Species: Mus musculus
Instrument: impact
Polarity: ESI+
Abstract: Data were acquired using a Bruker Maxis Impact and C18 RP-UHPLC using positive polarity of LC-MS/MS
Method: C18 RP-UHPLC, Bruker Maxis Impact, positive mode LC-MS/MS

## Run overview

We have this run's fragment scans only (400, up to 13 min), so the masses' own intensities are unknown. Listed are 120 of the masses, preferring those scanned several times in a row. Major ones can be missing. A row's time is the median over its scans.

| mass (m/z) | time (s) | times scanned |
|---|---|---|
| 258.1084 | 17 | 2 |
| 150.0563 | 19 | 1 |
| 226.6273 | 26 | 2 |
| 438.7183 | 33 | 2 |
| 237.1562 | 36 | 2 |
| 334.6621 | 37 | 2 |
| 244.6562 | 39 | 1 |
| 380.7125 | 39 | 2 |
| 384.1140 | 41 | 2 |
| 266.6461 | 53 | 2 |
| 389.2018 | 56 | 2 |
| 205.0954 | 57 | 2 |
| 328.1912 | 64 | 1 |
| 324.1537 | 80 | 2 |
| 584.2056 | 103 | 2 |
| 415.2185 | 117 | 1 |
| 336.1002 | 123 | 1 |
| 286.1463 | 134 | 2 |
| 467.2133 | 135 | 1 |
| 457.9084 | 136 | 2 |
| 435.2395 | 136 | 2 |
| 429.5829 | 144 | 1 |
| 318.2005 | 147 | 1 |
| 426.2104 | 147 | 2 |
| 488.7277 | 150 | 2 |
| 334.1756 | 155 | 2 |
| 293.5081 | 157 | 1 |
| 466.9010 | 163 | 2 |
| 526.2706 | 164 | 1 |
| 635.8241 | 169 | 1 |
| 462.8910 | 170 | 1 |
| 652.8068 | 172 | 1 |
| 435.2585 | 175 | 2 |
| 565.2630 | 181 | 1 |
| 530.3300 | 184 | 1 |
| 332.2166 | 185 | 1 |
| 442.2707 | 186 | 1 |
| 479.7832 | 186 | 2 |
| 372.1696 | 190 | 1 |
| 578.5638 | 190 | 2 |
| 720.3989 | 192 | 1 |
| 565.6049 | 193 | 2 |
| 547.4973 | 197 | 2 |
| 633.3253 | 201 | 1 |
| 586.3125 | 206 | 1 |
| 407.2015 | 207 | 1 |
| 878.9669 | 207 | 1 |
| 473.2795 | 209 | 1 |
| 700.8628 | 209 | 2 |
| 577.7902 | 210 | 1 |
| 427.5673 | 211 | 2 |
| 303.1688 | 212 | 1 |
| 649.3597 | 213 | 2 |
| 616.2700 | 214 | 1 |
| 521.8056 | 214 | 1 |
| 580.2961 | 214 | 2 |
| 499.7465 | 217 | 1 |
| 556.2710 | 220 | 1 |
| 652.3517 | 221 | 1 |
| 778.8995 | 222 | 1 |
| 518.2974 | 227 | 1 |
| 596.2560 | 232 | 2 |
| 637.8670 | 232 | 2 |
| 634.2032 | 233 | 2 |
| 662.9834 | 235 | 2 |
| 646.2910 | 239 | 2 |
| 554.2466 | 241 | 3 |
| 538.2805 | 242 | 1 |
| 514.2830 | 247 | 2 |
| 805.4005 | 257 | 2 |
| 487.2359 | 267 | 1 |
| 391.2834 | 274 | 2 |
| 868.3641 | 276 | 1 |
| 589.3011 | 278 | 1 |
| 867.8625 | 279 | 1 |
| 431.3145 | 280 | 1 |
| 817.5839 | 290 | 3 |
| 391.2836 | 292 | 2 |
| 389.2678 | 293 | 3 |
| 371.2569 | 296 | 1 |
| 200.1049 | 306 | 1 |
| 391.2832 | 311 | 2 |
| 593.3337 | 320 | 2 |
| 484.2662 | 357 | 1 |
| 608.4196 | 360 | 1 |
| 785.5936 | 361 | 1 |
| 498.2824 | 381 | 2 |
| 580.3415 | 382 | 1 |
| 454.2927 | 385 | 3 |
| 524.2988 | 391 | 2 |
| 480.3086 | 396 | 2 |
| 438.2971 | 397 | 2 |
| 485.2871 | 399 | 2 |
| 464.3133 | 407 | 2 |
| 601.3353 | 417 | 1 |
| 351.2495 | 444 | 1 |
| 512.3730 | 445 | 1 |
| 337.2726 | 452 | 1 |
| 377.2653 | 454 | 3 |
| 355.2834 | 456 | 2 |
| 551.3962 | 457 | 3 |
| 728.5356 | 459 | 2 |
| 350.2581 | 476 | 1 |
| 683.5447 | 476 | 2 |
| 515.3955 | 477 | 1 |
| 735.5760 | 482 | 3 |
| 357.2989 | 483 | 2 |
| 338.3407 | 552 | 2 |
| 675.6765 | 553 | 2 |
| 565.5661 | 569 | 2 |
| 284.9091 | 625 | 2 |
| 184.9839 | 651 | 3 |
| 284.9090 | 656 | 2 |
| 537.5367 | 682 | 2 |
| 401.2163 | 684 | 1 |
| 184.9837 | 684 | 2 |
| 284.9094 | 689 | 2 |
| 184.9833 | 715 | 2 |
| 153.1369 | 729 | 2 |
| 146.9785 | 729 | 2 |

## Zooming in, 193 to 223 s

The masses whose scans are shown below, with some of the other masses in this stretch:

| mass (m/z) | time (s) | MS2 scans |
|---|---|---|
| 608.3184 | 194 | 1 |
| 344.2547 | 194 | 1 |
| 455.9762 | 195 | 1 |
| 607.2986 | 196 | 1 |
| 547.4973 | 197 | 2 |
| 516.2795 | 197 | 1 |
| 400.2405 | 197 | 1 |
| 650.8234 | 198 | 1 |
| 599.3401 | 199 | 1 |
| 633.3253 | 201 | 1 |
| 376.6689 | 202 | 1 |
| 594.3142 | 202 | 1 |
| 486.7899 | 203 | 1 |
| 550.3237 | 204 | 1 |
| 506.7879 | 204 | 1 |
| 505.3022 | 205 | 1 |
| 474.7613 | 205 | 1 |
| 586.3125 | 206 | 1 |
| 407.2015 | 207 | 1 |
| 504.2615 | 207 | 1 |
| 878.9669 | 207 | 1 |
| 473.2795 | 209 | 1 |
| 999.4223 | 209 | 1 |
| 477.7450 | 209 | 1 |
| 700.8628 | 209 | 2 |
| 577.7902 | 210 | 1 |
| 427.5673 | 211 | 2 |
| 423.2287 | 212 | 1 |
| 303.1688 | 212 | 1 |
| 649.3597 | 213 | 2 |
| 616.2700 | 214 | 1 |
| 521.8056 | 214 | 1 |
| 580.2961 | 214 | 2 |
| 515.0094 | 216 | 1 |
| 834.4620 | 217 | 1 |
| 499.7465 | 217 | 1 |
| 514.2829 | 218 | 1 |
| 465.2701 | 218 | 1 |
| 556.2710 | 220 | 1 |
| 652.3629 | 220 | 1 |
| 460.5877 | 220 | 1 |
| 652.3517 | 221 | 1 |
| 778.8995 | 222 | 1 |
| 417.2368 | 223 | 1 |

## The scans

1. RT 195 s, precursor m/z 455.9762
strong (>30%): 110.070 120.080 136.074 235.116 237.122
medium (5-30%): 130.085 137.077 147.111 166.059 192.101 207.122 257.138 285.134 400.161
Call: Low-mass fragments fit 120.080 C8H10N+. Often a marker: 120.080 (phenylalanine immonium); isomers are possible. Formula candidates: C15H20BrKN3O2S2+ 0.49. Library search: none.

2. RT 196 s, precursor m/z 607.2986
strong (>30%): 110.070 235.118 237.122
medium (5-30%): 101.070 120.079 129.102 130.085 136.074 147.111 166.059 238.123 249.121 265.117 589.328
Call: Low-mass fragments fit 129.102 C6H13N2O+, 101.070 C4H9N2O+. No formula scored well. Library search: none.

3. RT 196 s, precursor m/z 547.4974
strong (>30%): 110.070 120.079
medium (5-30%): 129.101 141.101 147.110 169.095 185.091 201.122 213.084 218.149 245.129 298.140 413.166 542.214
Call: Low-mass fragments fit 147.110 C6H15N2O2+. No formula scored well. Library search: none.

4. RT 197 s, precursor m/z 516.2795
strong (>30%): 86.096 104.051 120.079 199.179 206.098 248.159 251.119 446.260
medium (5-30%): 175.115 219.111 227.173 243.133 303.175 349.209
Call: Low-mass fragments fit 86.096 C5H12N+. Often a marker: 86.096 (leucine or isoleucine immonium); isomers are possible. No formula scored well. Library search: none.

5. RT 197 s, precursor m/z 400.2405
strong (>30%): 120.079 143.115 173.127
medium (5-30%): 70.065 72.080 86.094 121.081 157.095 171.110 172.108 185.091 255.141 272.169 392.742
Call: Low-mass fragments fit 86.094 C5H12N+, 72.080 C4H10N+, 70.065 C4H8N+. Often a marker: 70.065 (proline immonium); isomers are possible. No formula scored well. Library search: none.

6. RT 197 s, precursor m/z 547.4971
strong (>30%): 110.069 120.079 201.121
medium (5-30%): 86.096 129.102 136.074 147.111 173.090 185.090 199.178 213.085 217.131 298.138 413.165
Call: Low-mass fragments fit 129.102 C6H13N2O+, 86.096 C5H12N+. Often a marker: 86.096 (leucine or isoleucine immonium); isomers are possible. No formula scored well. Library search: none.

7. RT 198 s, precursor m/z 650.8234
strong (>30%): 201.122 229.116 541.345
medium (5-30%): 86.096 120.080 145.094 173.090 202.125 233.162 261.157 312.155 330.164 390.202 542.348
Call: Low-mass fragments fit 120.080 C8H10N+, 86.096 C5H12N+. No formula scored well. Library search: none.

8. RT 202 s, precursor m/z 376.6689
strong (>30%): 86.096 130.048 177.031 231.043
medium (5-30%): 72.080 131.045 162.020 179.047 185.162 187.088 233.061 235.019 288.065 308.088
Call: Low-mass fragments fit 86.096 C5H12N+, 72.080 C4H10N+. Often a marker: 86.096 (leucine or isoleucine immonium); isomers are possible. No formula scored well. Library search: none.

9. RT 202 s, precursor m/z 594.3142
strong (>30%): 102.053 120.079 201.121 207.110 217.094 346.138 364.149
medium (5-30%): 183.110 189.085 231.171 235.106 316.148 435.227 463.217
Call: Best ion formula, uncertain: C28H44N5O9+.
Annotated peaks:
- 102.053 = C4H8NO2+
- 120.079 = C8H10N+
- 183.110 = C9H15N2O2+
- 189.085 = C7H13N2O4+
- 201.121 = C9H17N2O3+
- 207.110 = C11H15N2O2+
- 235.106 = C12H15N2O3+
- 316.148 = C13H22N3O6+
- 346.138 = C17H20N3O5+
- 364.149 = C17H22N3O6+
Possible structures for C28H43N5O9 [M+H]+ (probability):
- CC(C)CC(NC(=O)C(NC(=O)C(N)CCC(=O)O)C(C)C)C(=O)NC(Cc1ccccc1)C(=O)NC(CO)C(=O)O (0.23)
- something else (0.77)

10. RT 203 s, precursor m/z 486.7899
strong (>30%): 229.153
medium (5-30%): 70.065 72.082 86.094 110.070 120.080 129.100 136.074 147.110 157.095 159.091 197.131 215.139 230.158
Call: Low-mass fragments fit 147.110 C6H15N2O2+, 120.080 C8H10N+, 86.094 C5H12N+, 70.065 C4H8N+. Often a marker: 120.080 (phenylalanine immonium); isomers are possible. No formula scored well. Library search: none.

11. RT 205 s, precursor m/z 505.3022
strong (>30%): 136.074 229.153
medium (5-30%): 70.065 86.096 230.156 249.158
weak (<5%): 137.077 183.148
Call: Tentatively CCC(C)C(NC(=O)C1CCCN1C(=O)C(NC(=O)C(N)Cc1ccc(O)cc1)C(C)CC)C(=O)O or a related isomer (C26H40N4O6, [M+H]+).
Annotated peaks:
- 70.065 = C4H8N+
- 86.096 = C5H12N+
- 136.074 = C8H10NO+
- 183.148 = C10H19N2O+
- 229.153 = C11H21N2O3+
- 249.158 = C14H21N2O2+

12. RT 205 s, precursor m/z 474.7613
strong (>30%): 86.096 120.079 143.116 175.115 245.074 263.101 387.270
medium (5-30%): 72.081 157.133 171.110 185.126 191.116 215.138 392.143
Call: Low-mass fragments fit 157.133 C8H17N2O+, 86.096 C5H12N+, 72.081 C4H10N+. Often a marker: 86.096 (leucine or isoleucine immonium); isomers are possible. No formula scored well. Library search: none.

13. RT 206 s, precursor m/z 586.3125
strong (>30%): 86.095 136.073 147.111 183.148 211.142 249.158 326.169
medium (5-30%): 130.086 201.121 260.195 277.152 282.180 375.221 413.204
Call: Low-mass fragments fit 86.095 C5H12N+. Often a marker: 86.095 (leucine or isoleucine immonium); isomers are possible. No formula scored well. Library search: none.

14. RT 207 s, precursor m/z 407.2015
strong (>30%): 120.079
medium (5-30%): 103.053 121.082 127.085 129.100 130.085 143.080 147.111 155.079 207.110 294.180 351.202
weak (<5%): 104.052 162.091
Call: Low-mass fragments fit 147.111 C6H15N2O2+, 103.053 C8H7+. No formula scored well. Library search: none.

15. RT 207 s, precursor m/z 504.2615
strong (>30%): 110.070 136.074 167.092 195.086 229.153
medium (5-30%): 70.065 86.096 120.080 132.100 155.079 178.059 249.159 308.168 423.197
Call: Best ion formula, uncertain: C24H42NO8S+. The call may need more than this one scan.
Annotated peaks:
- 249.159 = C19H21+
- 308.168 = C13H26NO7+
- 423.197 = C19H35O8S+ (loss of C5H7N)

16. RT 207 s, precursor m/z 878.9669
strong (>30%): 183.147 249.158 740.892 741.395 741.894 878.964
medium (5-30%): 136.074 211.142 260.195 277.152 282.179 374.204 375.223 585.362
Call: No formula scored well. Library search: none.

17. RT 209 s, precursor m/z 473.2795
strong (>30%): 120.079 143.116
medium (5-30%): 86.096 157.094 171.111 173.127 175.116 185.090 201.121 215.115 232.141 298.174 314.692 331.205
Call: C22H41N4O5S+; most likely C22H40N4O5S as [M+H]+. No structure assigned. A better scan would help confirm this.
Annotated peaks:
- 86.096 = C5H12N+
- 120.079 = C8H10N+
- 143.116 = C7H15N2O+
- 157.094 = C7H13N2O2+
- 171.111 = C8H15N2O2+
- 173.127 = C8H17N2O2+
- 175.116 = C6H15N4O2+
- 185.090 = C8H13N2O3+
- 201.121 = C9H17N2O3+
- 215.115 = C13H15N2O+
- 232.141 = C13H18N3O+

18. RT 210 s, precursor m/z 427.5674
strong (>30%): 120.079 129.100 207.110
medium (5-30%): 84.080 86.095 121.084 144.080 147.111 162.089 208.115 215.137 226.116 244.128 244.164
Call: Low-mass fragments fit 144.080 C10H10N+, 86.095 C5H12N+, 84.080 C5H10N+. No formula scored well. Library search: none.

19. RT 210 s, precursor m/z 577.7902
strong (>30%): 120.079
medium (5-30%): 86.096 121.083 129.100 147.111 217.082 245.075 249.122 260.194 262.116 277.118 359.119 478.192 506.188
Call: Low-mass fragments fit 86.096 C5H12N+. No formula scored well. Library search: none.

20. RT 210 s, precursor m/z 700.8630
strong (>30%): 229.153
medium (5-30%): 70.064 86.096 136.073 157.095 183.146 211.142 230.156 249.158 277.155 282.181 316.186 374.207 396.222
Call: Low-mass fragments fit 86.096 C5H12N+, 70.064 C4H8N+. No formula scored well. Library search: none.

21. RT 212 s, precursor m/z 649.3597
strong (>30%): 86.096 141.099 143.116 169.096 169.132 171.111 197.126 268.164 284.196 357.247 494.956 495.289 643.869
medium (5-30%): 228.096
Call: Low-mass fragments fit 86.096 C5H12N+. Often a marker: 86.096 (leucine or isoleucine immonium); isomers are possible. No formula scored well. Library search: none.

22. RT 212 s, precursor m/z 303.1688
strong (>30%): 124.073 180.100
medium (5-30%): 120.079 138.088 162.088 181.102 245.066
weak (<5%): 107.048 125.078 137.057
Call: Best ion formula, uncertain: C17H23N2O3+.
Annotated peaks:
- 120.079 = C8H10N+
- 124.073 = C7H10NO+
- 137.057 = C8H9O2+
- 162.088 = C10H12NO+
- 180.100 = C10H14NO2+

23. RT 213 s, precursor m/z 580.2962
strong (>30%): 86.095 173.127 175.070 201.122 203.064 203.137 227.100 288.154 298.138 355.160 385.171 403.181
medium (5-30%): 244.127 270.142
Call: Low-mass fragments fit 86.095 C5H12N+. Often a marker: 86.095 (leucine or isoleucine immonium); isomers are possible. No formula scored well. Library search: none.

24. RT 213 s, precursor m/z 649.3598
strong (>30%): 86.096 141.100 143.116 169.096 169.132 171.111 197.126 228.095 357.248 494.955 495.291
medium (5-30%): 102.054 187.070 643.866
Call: Low-mass fragments fit 102.054 C4H8NO2+, 86.096 C5H12N+. Often a marker: 86.096 (leucine or isoleucine immonium); isomers are possible. No formula scored well. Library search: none.

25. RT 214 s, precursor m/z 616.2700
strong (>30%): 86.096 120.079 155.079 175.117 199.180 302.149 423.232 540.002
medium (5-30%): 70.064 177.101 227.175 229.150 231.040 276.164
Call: Low-mass fragments fit 86.096 C5H12N+, 70.064 C4H8N+. Often a marker: 86.096 (leucine or isoleucine immonium), 70.064 (proline immonium); isomers are possible. No formula scored well. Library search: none.

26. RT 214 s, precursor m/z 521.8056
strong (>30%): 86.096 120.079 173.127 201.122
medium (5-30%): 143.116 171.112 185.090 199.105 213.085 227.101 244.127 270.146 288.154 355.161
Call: Low-mass fragments fit 86.096 C5H12N+. Often a marker: 86.096 (leucine or isoleucine immonium); isomers are possible. No formula scored well. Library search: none.

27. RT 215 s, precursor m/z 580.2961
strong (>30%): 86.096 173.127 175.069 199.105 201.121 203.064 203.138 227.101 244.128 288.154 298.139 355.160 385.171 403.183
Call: Low-mass fragments fit 86.096 C5H12N+. Often a marker: 86.096 (leucine or isoleucine immonium); isomers are possible. No formula scored well. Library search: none.

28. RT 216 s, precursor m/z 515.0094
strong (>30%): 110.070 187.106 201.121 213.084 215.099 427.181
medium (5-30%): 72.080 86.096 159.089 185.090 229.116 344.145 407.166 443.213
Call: Low-mass fragments fit 86.096 C5H12N+, 72.080 C4H10N+. Often a marker: 86.096 (leucine or isoleucine immonium); isomers are possible. No formula scored well. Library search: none.

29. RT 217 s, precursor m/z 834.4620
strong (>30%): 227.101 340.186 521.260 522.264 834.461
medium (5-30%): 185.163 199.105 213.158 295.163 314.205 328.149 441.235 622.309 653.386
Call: Best ion formula, uncertain: C40H64N7O12+.
Annotated peaks:
- 185.163 = C10H21N2O+
- 199.105 = C9H15N2O3+
- 213.158 = C11H21N2O2+
- 622.309 = C28H44N7O9+
- 834.461 = C40H64N7O12+ (precursor)

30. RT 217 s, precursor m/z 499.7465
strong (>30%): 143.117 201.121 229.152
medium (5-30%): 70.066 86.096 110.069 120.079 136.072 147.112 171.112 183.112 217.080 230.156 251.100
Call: Low-mass fragments fit 120.079 C8H10N+, 86.096 C5H12N+, 70.066 C4H8N+. Often a marker: 70.066 (proline immonium); isomers are possible. No formula scored well. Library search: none.

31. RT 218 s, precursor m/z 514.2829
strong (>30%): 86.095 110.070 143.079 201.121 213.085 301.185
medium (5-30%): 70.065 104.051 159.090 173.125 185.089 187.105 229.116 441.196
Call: Best ion formula, uncertain: C26H44NO7S+. A better scan would help confirm this.

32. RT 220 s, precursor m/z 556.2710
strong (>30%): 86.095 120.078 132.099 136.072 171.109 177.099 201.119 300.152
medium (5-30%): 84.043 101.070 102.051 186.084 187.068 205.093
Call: Low-mass fragments fit 101.070 C4H9N2O+, 86.095 C5H12N+. Often a marker: 86.095 (leucine or isoleucine immonium); isomers are possible. No formula scored well. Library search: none.

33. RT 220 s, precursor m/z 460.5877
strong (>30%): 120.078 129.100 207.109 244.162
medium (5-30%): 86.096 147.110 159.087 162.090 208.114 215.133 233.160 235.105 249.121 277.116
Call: Low-mass fragments fit 86.096 C5H12N+. Often a marker: 86.096 (leucine or isoleucine immonium); isomers are possible. No formula scored well. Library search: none.

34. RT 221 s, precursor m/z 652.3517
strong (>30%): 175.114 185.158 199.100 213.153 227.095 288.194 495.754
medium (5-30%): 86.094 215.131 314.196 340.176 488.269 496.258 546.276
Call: Low-mass fragments fit 86.094 C5H12N+. Often a marker: 86.094 (leucine or isoleucine immonium); isomers are possible. No formula scored well. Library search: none.

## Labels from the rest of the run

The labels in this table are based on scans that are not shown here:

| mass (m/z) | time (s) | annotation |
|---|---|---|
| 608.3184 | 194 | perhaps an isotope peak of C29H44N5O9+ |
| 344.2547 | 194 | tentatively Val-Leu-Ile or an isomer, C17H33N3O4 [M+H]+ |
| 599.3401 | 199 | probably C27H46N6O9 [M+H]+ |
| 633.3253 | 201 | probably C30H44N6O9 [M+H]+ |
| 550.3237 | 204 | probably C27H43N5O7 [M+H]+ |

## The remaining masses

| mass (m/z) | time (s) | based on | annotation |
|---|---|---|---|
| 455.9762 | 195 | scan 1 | unknown |
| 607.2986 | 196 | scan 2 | unknown |
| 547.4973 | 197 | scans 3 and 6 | unknown |
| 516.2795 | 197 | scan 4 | unknown |
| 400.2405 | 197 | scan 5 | unknown |
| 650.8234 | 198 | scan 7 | unknown |
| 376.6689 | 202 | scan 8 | unknown |
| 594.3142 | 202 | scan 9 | tentatively C28H44N5O9+ |
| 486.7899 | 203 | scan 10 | unknown |
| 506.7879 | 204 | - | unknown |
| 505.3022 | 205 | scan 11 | tentatively CCC(C)C(NC(=O)C1CCCN1C(=O)C(NC(=O)C(N)Cc1ccc(O)cc1)C(C)CC)C(=O)O or an isomer, C26H40N4O6 [M+H]+ |
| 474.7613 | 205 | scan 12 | unknown |
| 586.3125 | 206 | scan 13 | unknown |
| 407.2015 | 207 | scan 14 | unknown |
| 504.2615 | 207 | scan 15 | tentatively C24H42NO8S+ |
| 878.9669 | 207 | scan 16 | unknown |
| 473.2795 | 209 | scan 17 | probably C22H40N4O5S [M+H]+ |
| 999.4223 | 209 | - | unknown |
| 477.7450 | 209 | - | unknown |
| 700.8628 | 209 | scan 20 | unknown |
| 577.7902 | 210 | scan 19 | unknown |
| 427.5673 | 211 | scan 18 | unknown |
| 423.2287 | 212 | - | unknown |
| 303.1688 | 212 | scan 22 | tentatively C17H23N2O3+ |
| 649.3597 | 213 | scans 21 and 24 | unknown |
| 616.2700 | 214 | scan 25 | unknown |
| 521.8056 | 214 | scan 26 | unknown |
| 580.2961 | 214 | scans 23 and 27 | unknown |
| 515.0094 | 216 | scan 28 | unknown |
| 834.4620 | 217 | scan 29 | tentatively C40H64N7O12+ |
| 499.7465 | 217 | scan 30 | unknown |
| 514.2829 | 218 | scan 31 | tentatively C26H44NO7S+ |
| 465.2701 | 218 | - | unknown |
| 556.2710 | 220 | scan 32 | unknown |
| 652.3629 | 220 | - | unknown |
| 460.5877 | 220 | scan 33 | unknown |
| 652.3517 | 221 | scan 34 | unknown |
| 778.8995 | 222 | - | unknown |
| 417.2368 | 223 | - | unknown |